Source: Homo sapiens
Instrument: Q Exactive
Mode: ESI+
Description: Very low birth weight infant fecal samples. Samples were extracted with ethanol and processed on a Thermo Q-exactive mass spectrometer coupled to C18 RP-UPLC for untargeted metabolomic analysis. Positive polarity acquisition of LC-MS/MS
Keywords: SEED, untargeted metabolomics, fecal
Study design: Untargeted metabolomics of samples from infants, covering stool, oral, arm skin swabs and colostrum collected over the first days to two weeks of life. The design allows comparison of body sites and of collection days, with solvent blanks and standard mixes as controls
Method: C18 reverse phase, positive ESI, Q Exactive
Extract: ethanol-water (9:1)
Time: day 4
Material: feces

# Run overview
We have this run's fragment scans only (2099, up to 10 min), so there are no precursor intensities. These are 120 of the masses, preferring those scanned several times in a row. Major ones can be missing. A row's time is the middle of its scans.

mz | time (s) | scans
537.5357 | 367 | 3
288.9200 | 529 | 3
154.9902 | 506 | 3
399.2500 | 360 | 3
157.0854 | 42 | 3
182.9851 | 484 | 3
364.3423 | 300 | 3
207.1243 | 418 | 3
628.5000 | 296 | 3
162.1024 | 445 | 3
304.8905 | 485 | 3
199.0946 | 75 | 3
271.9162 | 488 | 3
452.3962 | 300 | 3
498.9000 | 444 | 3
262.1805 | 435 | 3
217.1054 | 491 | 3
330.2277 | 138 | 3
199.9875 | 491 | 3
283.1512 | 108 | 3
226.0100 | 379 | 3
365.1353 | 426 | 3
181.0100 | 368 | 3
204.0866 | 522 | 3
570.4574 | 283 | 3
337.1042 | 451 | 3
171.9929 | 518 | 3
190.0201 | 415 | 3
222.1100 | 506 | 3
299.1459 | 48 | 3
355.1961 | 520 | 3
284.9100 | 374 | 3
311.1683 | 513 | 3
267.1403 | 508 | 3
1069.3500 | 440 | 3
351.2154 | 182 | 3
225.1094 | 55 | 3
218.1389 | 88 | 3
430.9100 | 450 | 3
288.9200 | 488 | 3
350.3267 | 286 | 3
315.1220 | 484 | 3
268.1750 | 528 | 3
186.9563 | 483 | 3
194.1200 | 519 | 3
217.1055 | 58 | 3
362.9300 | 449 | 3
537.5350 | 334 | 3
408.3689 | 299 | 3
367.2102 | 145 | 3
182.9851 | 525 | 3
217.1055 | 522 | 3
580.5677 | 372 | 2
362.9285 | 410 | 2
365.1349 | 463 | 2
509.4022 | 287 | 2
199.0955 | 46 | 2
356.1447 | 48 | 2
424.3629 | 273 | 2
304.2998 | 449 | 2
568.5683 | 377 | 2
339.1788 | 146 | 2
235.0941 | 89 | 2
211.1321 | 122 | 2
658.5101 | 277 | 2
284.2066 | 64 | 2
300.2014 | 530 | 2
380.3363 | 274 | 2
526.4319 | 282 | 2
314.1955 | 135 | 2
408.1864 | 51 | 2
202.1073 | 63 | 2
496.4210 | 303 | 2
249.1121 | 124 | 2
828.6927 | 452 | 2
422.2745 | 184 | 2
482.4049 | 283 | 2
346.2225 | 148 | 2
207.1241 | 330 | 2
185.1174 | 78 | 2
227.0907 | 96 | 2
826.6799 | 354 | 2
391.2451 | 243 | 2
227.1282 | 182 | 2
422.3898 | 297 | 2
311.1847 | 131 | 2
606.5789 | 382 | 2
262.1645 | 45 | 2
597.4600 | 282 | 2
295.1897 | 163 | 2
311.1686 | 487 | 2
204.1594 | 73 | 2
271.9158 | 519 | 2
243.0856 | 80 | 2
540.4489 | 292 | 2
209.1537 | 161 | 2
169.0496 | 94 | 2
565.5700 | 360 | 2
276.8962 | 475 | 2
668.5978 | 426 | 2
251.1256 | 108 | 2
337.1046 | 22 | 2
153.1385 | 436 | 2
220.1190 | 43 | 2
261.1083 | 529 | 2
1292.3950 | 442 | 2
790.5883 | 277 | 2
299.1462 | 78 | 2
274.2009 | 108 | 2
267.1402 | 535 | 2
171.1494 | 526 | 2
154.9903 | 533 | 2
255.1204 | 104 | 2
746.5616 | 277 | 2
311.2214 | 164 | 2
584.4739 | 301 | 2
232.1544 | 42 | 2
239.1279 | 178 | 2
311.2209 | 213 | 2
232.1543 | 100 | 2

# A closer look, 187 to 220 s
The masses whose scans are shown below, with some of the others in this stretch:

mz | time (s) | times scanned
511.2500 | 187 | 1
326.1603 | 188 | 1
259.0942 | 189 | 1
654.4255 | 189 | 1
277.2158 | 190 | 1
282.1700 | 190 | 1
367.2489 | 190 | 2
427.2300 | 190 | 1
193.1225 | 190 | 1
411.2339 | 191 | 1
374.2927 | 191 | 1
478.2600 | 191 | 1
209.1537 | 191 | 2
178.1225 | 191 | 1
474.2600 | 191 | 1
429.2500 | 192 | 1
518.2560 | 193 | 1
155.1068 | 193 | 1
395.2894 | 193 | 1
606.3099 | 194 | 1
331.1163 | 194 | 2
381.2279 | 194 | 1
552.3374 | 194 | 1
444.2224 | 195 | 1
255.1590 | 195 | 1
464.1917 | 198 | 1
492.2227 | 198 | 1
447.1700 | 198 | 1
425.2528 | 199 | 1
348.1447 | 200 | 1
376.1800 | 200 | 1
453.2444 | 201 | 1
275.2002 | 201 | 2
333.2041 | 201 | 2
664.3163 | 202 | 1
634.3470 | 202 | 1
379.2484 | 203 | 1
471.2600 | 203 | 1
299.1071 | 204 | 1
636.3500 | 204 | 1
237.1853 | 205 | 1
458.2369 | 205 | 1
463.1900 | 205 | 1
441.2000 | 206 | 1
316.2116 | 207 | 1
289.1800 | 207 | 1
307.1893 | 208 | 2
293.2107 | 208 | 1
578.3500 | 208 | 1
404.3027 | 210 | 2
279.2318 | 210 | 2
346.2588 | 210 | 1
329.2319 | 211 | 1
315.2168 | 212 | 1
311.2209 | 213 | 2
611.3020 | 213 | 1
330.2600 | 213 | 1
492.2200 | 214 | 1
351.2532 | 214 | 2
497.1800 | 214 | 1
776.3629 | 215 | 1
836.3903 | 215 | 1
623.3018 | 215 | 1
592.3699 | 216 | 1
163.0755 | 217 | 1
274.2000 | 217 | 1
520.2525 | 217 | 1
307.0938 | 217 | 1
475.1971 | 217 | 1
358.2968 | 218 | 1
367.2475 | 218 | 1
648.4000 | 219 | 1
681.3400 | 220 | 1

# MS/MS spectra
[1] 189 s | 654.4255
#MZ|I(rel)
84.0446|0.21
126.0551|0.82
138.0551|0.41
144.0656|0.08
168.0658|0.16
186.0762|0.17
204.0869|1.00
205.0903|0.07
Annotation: The ion is C35H60NO10+.
Annotated peaks: 84.0446 C4H6NO+; 126.0551 C6H8NO2+; 138.0551 C7H8NO2+; 144.0656 C6H10NO3+; 168.0658 C8H10NO3+; 186.0762 C8H12NO4+; 204.0869 C8H14NO5+

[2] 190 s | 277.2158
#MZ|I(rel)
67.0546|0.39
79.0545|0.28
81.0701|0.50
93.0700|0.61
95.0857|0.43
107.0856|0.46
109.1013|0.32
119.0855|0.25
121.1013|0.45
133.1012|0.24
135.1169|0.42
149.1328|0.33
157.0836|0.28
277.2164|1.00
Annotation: The ion is C18H29O2+. Likely class: Fatty Acyls.
Annotated peaks: 67.0546 C5H7+; 79.0545 C6H7+; 81.0701 C6H9+; 93.0700 C7H9+; 95.0857 C7H11+; 107.0856 C8H11+; 109.1013 C8H13+; 119.0855 C9H11+; 121.1013 C9H13+; 133.1012 C10H13+; 135.1169 C10H15+; 149.1328 C11H17+; 277.2164 precursor

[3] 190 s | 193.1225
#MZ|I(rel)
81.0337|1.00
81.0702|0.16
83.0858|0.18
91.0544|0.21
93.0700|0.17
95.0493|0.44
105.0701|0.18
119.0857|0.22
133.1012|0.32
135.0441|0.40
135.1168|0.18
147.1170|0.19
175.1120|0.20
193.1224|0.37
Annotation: The ion is C12H17O2+.
Annotated peaks: 81.0337 C5H5O+; 81.0702 C6H9+; 83.0858 C6H11+; 91.0544 C7H7+; 93.0700 C7H9+; 95.0493 C6H7O+ (loss of C6H10O); 105.0701 C8H9+ (loss of C4H8O2); 119.0857 C9H11+ (loss of C3H6O2); 133.1012 C10H13+ (loss of C2H4O2); 135.0441 C8H7O2+ (loss of C4H10); 135.1168 C10H15+ (loss of C2H2O2); 147.1170 C11H15+ (loss of CH2O2); 175.1120 C12H15O+ (loss of H2O); 193.1224 precursor

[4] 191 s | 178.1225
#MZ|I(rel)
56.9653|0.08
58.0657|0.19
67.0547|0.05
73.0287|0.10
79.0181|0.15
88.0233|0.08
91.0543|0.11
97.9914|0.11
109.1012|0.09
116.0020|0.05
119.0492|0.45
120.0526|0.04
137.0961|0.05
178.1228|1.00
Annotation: Likely formula C11H16NO ([M]+, ion C11H16NO+).
Annotated peaks: 58.0657 C3H8N+; 67.0547 C5H7+; 79.0181 C5H3O+ (loss of C6H13N); 91.0543 C7H7+ (loss of C4H9NO); 109.1012 C8H13+ (loss of C3H3NO); 119.0492 C8H7O+ (loss of C3H9N); 137.0961 C9H13O+ (loss of C2H3N); 178.1228 precursor
Ranked candidates for C11H16NO [M]+: trimethyl(phenacyl)azanium, C[N+](C)(C)CC(=O)c1ccccc1, p=0.44; other, p=0.56

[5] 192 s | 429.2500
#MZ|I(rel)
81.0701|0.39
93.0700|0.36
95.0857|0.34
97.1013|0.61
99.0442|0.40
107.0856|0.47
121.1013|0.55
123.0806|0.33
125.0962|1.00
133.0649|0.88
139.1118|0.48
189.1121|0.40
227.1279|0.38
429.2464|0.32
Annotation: The ion is C22H37O8+.
Annotated peaks: 81.0701 C6H9+; 93.0700 C7H9+; 95.0857 C7H11+; 97.1013 C7H13+; 99.0442 C5H7O2+; 107.0856 C8H11+; 121.1013 C9H13+; 123.0806 C8H11O+; 125.0962 C8H13O+; 133.0649 C9H9O+; 139.1118 C9H15O+; 189.1121 C9H17O4+; 227.1279 C12H19O4+; 429.2464 precursor

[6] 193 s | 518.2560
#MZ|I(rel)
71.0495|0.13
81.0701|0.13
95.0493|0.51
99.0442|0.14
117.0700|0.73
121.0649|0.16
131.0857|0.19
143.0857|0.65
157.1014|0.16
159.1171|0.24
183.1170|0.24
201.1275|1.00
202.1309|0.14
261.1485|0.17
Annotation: Likely formula C24H36O11 ([M+NH4]+, ion C24H40NO11+).
Annotated peaks: 71.0495 C4H7O+; 81.0701 C6H9+; 95.0493 C6H7O+; 99.0442 C5H7O2+; 117.0700 C9H9+; 121.0649 C8H9O+; 131.0857 C10H11+; 143.0857 C11H11+; 157.1014 C12H13+; 159.1171 C12H15+; 183.1170 C14H15+; 201.1275 C14H17O+; 261.1485 C16H21O3+

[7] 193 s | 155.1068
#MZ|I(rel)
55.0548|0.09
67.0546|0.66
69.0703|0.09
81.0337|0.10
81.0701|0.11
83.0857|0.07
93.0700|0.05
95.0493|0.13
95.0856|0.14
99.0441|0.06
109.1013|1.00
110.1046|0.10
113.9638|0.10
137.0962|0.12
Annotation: The ion is C9H15O2+.
Annotated peaks: 55.0548 C4H7+; 67.0546 C5H7+ (loss of C4H8O2); 69.0703 C5H9+ (loss of C4H6O2); 81.0337 C5H5O+ (loss of C4H10O); 81.0701 C6H9+ (loss of C3H6O2); 83.0857 C6H11+ (loss of C3H4O2); 93.0700 C7H9+ (loss of C2H6O2); 95.0493 C6H7O+ (loss of C3H8O); 95.0856 C7H11+ (loss of C2H4O2); 99.0441 C5H7O2+ (loss of C4H8); 109.1013 C8H13+ (loss of CH2O2); 137.0962 C9H13O+ (loss of H2O)

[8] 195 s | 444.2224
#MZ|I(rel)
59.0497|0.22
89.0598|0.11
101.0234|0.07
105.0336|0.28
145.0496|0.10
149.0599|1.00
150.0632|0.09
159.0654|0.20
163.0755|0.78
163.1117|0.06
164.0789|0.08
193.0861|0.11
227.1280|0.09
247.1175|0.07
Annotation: Likely formula C21H30O9 ([M+NH4]+, ion C21H34NO9+). Likely class: Benzene and substituted derivatives.
Annotated peaks: 59.0497 C3H7O+; 89.0598 C4H9O2+; 101.0234 C4H5O3+; 105.0336 C7H5O+; 145.0496 C6H9O4+; 149.0599 C9H9O2+; 159.0654 C7H11O4+; 163.0755 C10H11O2+; 163.1117 C11H15O+; 193.0861 C11H13O3+; 227.1280 C12H19O4+; 247.1175 C11H19O6+

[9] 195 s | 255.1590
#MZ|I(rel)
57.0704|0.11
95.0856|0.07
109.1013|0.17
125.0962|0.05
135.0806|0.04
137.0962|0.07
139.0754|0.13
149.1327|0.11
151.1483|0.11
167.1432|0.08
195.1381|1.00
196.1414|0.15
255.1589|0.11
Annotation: The ion is C14H23O4+.
Annotated peaks: 57.0704 C4H9+; 95.0856 C7H11+; 109.1013 C8H13+; 125.0962 C8H13O+; 135.0806 C9H11O+; 137.0962 C9H13O+; 139.0754 C8H11O2+; 149.1327 C11H17+; 151.1483 C11H19+; 167.1432 C11H19O+ (loss of C3H4O3); 195.1381 C12H19O2+ (loss of C2H4O2); 255.1589 precursor

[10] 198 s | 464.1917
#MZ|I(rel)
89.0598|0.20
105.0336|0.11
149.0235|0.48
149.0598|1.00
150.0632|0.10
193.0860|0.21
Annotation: Likely formula C23H26O9 ([M+NH4]+, ion C23H30NO9+). Likely class: Benzene and substituted derivatives.
Annotated peaks: 89.0598 C4H9O2+; 105.0336 C7H5O+; 149.0235 C8H5O3+; 149.0598 C9H9O2+; 193.0860 C11H13O3+
Ranked candidates for C23H26O9 [M+NH4]+: O=C(OCCOCCOC(=O)c1ccccc1C(=O)OCCOCCO)c1ccccc1 (in silico), p=0.23; other, p=0.77

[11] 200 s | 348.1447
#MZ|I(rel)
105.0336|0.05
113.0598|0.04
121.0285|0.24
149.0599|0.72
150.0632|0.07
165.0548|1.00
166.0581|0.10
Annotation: Likely formula C18H18O6 ([M+NH4]+, ion C18H22NO6+). Likely class: Benzene and substituted derivatives.
Annotated peaks: 105.0336 C7H5O+; 113.0598 C6H9O2+; 121.0285 C7H5O2+; 149.0599 C9H9O2+; 165.0548 C9H9O3+
Ranked candidates for C18H18O6 [M+NH4]+: O=C(OCCOCCOC(=O)c1ccc(O)cc1)c1ccccc1 (in silico), p=0.12; O=C(OCCOCCOC(=O)c1ccccc1O)c1ccccc1 (in silico), p=0.04; O=C(OCCOCCOC(=O)c1cccc(O)c1)c1ccccc1 (in silico), p=0.04; other, p=0.80

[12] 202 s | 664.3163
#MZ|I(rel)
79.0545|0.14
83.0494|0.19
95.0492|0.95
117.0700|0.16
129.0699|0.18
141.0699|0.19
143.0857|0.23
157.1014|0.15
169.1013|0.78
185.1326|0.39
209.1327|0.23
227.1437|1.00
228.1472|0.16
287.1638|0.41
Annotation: Likely formula C30H46O15 ([M+NH4]+, ion C30H50NO15+).
Annotated peaks: 79.0545 C6H7+; 83.0494 C5H7O+; 95.0492 C6H7O+; 117.0700 C9H9+; 129.0699 C10H9+; 141.0699 C11H9+; 143.0857 C11H11+; 157.1014 C12H13+; 169.1013 C13H13+; 185.1326 C14H17+; 209.1327 C16H17+; 227.1437 C16H19O+; 287.1638 C18H23O3+

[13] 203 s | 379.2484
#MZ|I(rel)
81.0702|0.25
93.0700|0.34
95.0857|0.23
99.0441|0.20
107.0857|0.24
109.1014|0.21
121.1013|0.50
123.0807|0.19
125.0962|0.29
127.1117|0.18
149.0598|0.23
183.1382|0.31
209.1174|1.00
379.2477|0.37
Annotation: Likely formula C22H34O5 ([M+H]+, ion C22H35O5+).
Annotated peaks: 81.0702 C6H9+; 93.0700 C7H9+; 95.0857 C7H11+; 99.0441 C5H7O2+; 107.0857 C8H11+; 109.1014 C8H13+; 121.1013 C9H13+; 123.0807 C8H11O+; 125.0962 C8H13O+; 127.1117 C8H15O+; 149.0598 C9H9O2+; 183.1382 C11H19O2+; 209.1174 C12H17O3+; 379.2477 precursor

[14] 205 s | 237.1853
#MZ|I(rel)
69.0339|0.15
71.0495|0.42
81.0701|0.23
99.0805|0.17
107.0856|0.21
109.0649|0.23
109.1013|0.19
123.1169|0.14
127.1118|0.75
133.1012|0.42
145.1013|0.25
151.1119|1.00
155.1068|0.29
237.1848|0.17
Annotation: The ion is C15H25O2+.
Annotated peaks: 69.0339 C4H5O+; 71.0495 C4H7O+; 81.0701 C6H9+; 99.0805 C6H11O+; 107.0856 C8H11+; 109.0649 C7H9O+; 109.1013 C8H13+; 123.1169 C9H15+; 127.1118 C8H15O+; 133.1012 C10H13+; 151.1119 C10H15O+ (loss of C5H10O); 155.1068 C9H15O2+ (loss of C6H10); 237.1848 precursor

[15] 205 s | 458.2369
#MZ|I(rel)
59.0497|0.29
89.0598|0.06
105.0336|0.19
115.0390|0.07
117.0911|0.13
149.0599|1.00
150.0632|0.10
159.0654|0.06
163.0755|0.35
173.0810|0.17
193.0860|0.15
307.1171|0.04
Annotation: Likely formula C22H32O9 ([M+NH4]+, ion C22H36NO9+). Likely class: Benzene and substituted derivatives.
Annotated peaks: 59.0497 C3H7O+; 89.0598 C4H9O2+; 105.0336 C7H5O+; 115.0390 C5H7O3+; 117.0911 C6H13O2+; 149.0599 C9H9O2+; 159.0654 C7H11O4+; 163.0755 C10H11O2+; 173.0810 C8H13O4+; 193.0860 C11H13O3+

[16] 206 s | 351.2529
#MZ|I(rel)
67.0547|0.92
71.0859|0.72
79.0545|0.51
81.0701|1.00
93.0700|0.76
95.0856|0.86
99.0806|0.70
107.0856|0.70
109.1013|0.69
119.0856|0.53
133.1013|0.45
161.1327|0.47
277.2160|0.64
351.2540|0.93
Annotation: The ion is C21H35O4+.
Annotated peaks: 67.0547 C5H7+; 71.0859 C5H11+; 79.0545 C6H7+; 81.0701 C6H9+; 93.0700 C7H9+; 95.0856 C7H11+; 99.0806 C6H11O+; 107.0856 C8H11+; 109.1013 C8H13+; 119.0856 C9H11+; 133.1013 C10H13+; 161.1327 C12H17+; 277.2160 C18H29O2+ (loss of C3H6O2); 351.2540 precursor

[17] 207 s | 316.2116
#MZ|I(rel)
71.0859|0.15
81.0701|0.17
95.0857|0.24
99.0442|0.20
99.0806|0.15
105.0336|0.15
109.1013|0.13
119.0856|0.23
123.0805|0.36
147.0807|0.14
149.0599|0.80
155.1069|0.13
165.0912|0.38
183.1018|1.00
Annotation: Likely formula C16H26O5 ([M+NH4]+, ion C16H30NO5+).
Annotated peaks: 71.0859 C5H11+; 81.0701 C6H9+; 95.0857 C7H11+; 99.0442 C5H7O2+; 99.0806 C6H11O+; 105.0336 C7H5O+; 109.1013 C8H13+; 119.0856 C9H11+; 123.0805 C8H11O+; 147.0807 C10H11O+; 149.0599 C9H9O2+; 155.1069 C9H15O2+; 165.0912 C10H13O2+; 183.1018 C10H15O3+

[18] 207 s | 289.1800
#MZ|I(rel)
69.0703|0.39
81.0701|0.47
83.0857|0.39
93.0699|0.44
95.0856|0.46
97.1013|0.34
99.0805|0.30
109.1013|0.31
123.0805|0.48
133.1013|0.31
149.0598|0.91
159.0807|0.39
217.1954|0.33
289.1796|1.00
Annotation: The ion is C18H25O3+.
Annotated peaks: 69.0703 C5H9+; 81.0701 C6H9+; 83.0857 C6H11+; 93.0699 C7H9+; 95.0856 C7H11+; 97.1013 C7H13+; 99.0805 C6H11O+; 109.1013 C8H13+; 123.0805 C8H11O+; 133.1013 C10H13+; 149.0598 C9H9O2+; 159.0807 C11H11O+; 217.1954 C16H25+ (loss of C2O3); 289.1796 precursor

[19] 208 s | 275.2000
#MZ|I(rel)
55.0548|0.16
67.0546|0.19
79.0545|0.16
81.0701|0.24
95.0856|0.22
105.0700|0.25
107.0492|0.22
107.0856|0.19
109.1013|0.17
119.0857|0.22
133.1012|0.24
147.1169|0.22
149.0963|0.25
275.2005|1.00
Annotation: The ion is C18H27O2+. May be an in-source fragment.
Annotated peaks: 55.0548 C4H7+; 67.0546 C5H7+; 79.0545 C6H7+; 81.0701 C6H9+; 95.0856 C7H11+; 105.0700 C8H9+; 107.0492 C7H7O+; 107.0856 C8H11+; 109.1013 C8H13+; 119.0857 C9H11+; 133.1012 C10H13+; 147.1169 C11H15+; 149.0963 C10H13O+; 275.2005 precursor

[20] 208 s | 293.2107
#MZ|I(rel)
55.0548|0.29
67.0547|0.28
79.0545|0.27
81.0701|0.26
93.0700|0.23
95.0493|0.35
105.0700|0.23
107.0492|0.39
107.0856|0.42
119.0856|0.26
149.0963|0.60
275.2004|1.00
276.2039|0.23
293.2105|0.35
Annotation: The ion is C18H29O3+. Likely class: Fatty Acyls.
Annotated peaks: 55.0548 C4H7+; 67.0547 C5H7+; 79.0545 C6H7+; 81.0701 C6H9+; 93.0700 C7H9+; 95.0493 C6H7O+; 105.0700 C8H9+; 107.0492 C7H7O+; 107.0856 C8H11+; 119.0856 C9H11+; 149.0963 C10H13O+; 275.2004 C18H27O2+ (loss of H2O); 293.2105 precursor

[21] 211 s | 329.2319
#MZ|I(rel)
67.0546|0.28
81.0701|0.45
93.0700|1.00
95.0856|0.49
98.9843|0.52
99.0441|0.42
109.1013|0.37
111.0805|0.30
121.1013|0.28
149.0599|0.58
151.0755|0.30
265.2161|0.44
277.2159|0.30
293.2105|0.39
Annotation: The ion is C18H33O5+.
Annotated peaks: 67.0546 C5H7+; 81.0701 C6H9+; 93.0700 C7H9+; 95.0856 C7H11+; 99.0441 C5H7O2+; 109.1013 C8H13+; 111.0805 C7H11O+; 121.1013 C9H13+; 149.0599 C9H9O2+; 151.0755 C9H11O2+; 265.2161 C17H29O2+ (loss of CH2O2 + H2O); 293.2105 C18H29O3+ (loss of 2 H2O)

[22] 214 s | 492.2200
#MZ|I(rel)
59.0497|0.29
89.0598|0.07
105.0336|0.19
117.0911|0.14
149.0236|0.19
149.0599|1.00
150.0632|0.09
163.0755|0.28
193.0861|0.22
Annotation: Likely formula C25H30O9 ([M+NH4]+, ion C25H34NO9+). Likely class: Benzene and substituted derivatives.
Annotated peaks: 59.0497 C3H7O+; 89.0598 C4H9O2+; 105.0336 C7H5O+; 117.0911 C6H13O2+; 149.0236 C8H5O3+; 149.0599 C9H9O2+; 163.0755 C10H11O2+; 193.0861 C11H13O3+

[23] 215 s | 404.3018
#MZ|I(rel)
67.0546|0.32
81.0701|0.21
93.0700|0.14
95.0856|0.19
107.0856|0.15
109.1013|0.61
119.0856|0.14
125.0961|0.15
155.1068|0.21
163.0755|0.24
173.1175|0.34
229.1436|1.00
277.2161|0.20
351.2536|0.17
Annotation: Likely formula C21H38O6 ([M+NH4]+, ion C21H42NO6+).
Annotated peaks: 67.0546 C5H7+; 81.0701 C6H9+; 93.0700 C7H9+; 95.0856 C7H11+; 107.0856 C8H11+; 109.1013 C8H13+; 119.0856 C9H11+; 125.0961 C8H13O+; 155.1068 C9H15O2+; 163.0755 C10H11O2+; 173.1175 C9H17O3+; 229.1436 C12H21O4+; 277.2161 C18H29O2+; 351.2536 C21H35O4+ (loss of 2 H2O + NH3)

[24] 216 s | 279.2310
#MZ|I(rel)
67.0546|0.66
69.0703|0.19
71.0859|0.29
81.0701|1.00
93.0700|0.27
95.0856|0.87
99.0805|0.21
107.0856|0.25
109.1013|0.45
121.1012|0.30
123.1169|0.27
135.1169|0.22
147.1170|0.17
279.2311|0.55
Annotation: The ion is C18H31O2+. Likely class: Fatty Acyls.
Annotated peaks: 67.0546 C5H7+; 69.0703 C5H9+; 71.0859 C5H11+; 81.0701 C6H9+; 93.0700 C7H9+; 95.0856 C7H11+; 99.0805 C6H11O+; 107.0856 C8H11+; 109.1013 C8H13+; 121.1012 C9H13+; 123.1169 C9H15+; 135.1169 C10H15+; 147.1170 C11H15+; 279.2311 precursor

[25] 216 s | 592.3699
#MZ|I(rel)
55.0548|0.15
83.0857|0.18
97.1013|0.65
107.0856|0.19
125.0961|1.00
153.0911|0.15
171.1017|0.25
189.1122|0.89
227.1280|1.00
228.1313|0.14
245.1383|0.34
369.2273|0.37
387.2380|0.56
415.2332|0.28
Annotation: Likely formula C29H50O11 ([M+NH4]+, ion C29H54NO11+).
Annotated peaks: 55.0548 C4H7+; 83.0857 C6H11+; 97.1013 C7H13+; 107.0856 C8H11+; 125.0961 C8H13O+; 153.0911 C9H13O2+; 171.1017 C9H15O3+; 189.1122 C9H17O4+; 227.1280 C12H19O4+; 245.1383 C12H21O5+; 369.2273 C20H33O6+; 387.2380 C20H35O7+; 415.2332 C21H35O8+

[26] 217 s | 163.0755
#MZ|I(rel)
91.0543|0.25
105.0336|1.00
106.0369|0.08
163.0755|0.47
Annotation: The ion is C10H11O2+.
Annotated peaks: 91.0543 C7H7+ (loss of C3H4O2); 105.0336 C7H5O+ (loss of C3H6O); 163.0755 precursor
Ranked candidates: Allyl benzoate, C=CCOC(=O)c1ccccc1 as [M+H]+, p=0.21; Benzoylacetone, CC(=O)CC(=O)c1ccccc1 as [M+H]+, p=0.11; 3-hydroxypropyl benzoate, O=C(OCCCO)c1ccccc1 as [M+H-H2O]+, p=0.06; other, p=0.62

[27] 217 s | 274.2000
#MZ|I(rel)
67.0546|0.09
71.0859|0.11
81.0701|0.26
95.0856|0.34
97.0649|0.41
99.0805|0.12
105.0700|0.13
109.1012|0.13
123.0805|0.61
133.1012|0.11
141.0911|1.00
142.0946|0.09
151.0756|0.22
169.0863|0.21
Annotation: Likely formula C14H24O4 ([M+NH4]+, ion C14H28NO4+).
Annotated peaks: 67.0546 C5H7+; 71.0859 C5H11+; 81.0701 C6H9+; 95.0856 C7H11+; 97.0649 C6H9O+; 99.0805 C6H11O+; 105.0700 C8H9+; 109.1012 C8H13+; 123.0805 C8H11O+; 133.1012 C10H13+; 141.0911 C8H13O2+

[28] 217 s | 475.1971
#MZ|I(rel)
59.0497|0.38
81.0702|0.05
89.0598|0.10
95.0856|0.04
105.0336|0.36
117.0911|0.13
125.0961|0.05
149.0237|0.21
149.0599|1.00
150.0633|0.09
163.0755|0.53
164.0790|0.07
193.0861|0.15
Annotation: Elutes with scan 22, and the two masses fit one molecule, C25H30O9, as [M+NH4]+ there and [M+H]+ here. Tentatively O=C(OCCOCCOCCOCCOCCOC(=O)c1ccccc1)C(=O)c1ccccc1 or a related isomer (C25H30O9, [M+H]+).
Annotated peaks: 59.0497 C3H7O+; 81.0702 C6H9+; 89.0598 C4H9O2+; 95.0856 C7H11+; 105.0336 C7H5O+; 117.0911 C6H13O2+; 125.0961 C8H13O+; 149.0237 C8H5O3+; 149.0599 C9H9O2+; 163.0755 C10H11O2+; 193.0861 C11H13O3+
Ranked candidates for C25H30O9 [M+H]+: O=C(OCCOCCOCCOCCOCCOC(=O)c1ccccc1)C(=O)c1ccccc1, p=0.16; other, p=0.84

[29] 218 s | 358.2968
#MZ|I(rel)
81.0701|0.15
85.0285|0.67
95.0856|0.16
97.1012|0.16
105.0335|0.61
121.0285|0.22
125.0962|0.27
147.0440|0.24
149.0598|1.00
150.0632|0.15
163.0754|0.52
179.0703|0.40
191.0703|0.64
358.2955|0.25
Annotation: Lipid: CAR 13:0 (C20H39NO4, [M+H]+).
Annotated peaks: 81.0701 C6H9+; 85.0285 C4H5O2+; 95.0856 C7H11+; 97.1012 C7H13+; 105.0335 C7H5O+; 121.0285 C7H5O2+; 125.0962 C8H13O+; 149.0598 C9H9O2+; 163.0754 C10H11O2+; 358.2955 precursor

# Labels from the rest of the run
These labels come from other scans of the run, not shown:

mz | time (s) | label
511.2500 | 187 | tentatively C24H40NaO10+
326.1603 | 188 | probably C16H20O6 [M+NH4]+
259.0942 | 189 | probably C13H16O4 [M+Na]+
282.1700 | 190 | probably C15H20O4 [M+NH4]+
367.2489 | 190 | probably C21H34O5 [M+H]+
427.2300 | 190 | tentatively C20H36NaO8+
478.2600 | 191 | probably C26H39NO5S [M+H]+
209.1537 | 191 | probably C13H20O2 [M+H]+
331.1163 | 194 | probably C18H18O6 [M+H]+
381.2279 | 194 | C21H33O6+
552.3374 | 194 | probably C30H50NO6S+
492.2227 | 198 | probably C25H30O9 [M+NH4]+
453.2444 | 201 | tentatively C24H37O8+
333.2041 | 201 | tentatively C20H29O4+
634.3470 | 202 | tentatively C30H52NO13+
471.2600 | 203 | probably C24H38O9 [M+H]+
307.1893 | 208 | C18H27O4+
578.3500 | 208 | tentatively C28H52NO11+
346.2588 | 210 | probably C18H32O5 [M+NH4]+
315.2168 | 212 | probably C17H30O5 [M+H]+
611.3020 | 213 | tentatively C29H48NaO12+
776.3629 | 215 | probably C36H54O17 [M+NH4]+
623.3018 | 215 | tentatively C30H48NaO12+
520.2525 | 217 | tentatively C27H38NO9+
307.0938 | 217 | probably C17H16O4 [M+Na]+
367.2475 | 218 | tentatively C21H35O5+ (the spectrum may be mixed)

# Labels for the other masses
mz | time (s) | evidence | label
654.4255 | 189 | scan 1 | C35H60NO10+
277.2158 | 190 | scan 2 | C18H29O2+
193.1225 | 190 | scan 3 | C12H17O2+
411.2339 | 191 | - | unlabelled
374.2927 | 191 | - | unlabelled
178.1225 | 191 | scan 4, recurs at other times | probably C11H16NO [M]+ (perhaps background, or a peak's tail)
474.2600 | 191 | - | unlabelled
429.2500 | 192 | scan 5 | C22H37O8+
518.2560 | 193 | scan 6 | probably C24H36O11 [M+NH4]+
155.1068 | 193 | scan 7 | C9H15O2+
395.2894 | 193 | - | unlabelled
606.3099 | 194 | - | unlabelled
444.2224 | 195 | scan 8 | probably C21H30O9 [M+NH4]+
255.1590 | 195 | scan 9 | C14H23O4+
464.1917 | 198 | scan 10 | probably C23H26O9 [M+NH4]+
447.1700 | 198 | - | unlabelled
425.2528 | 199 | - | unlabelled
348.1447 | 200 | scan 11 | probably C18H18O6 [M+NH4]+
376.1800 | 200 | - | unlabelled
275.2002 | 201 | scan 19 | C18H27O2+
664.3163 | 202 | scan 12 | probably C30H46O15 [M+NH4]+
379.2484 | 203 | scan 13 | probably C22H34O5 [M+H]+
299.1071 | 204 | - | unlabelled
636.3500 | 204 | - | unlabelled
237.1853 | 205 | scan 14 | C15H25O2+
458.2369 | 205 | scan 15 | probably C22H32O9 [M+NH4]+
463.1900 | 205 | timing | probably [M+Na]+ of the molecule that gives 458.2369 (C22H32O9)
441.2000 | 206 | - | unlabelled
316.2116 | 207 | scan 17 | probably C16H26O5 [M+NH4]+
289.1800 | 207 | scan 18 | C18H25O3+
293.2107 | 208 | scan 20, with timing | probably [M+H-2H2O]+ of the molecule that gives 346.2588 (C18H32O5)
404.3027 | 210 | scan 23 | probably C21H38O6 [M+NH4]+
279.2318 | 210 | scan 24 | C18H31O2+
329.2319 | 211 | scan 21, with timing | probably [M+H]+ of the molecule that gives 346.2588 (C18H32O5)
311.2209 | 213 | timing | probably [M+H-H2O]+ of the molecule that gives 346.2588 (C18H32O5)
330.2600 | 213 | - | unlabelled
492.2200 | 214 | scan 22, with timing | probably [M+NH4]+ of the molecule that gives 475.1971 (C25H30O9), usually a lab contaminant
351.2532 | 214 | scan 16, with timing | probably [M+H-2H2O]+ of the molecule that gives 404.3027 (C21H38O6)
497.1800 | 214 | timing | probably [M+Na]+ of the molecule that gives 475.1971 (C25H30O9), usually a lab contaminant
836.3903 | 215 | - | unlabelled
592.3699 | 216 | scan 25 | probably C29H50O11 [M+NH4]+
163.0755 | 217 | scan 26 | C10H11O2+
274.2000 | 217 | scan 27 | probably C14H24O4 [M+NH4]+
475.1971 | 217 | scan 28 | tentatively O=C(OCCOCCOCCOCCOCCOC(=O)c1ccccc1)C(=O)c1ccccc1 or an isomer, C25H30O9 [M+H]+, usually a lab contaminant
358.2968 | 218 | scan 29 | CAR 13:0, C20H39NO4 [M+H]+
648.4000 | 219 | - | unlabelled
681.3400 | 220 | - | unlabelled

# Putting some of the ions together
- At 205 s, 2 masses probably come from one molecule, C22H32O9: 458.2369 [M+NH4]+ and 463.1900 [M+Na]+.
- At 210 s, 2 masses probably come from one molecule, C21H38O6: 404.3027 [M+NH4]+ and 351.2532 [M+H-2H2O]+.
- At 210 s, 4 masses probably come from one molecule, C18H32O5: 346.2588 [M+NH4]+, 329.2319 [M+H]+, 311.2209 [M+H-H2O]+ and 293.2107 [M+H-2H2O]+.
- At 217 s, 3 masses probably come from one molecule, tentatively O=C(OCCOCCOCCOCCOCCOC(=O)c1ccccc1)C(=O)c1ccccc1 or an isomer (C25H30O9), usually a lab contaminant: 475.1971 [M+H]+, 497.1800 [M+Na]+ and 492.2200 [M+NH4]+.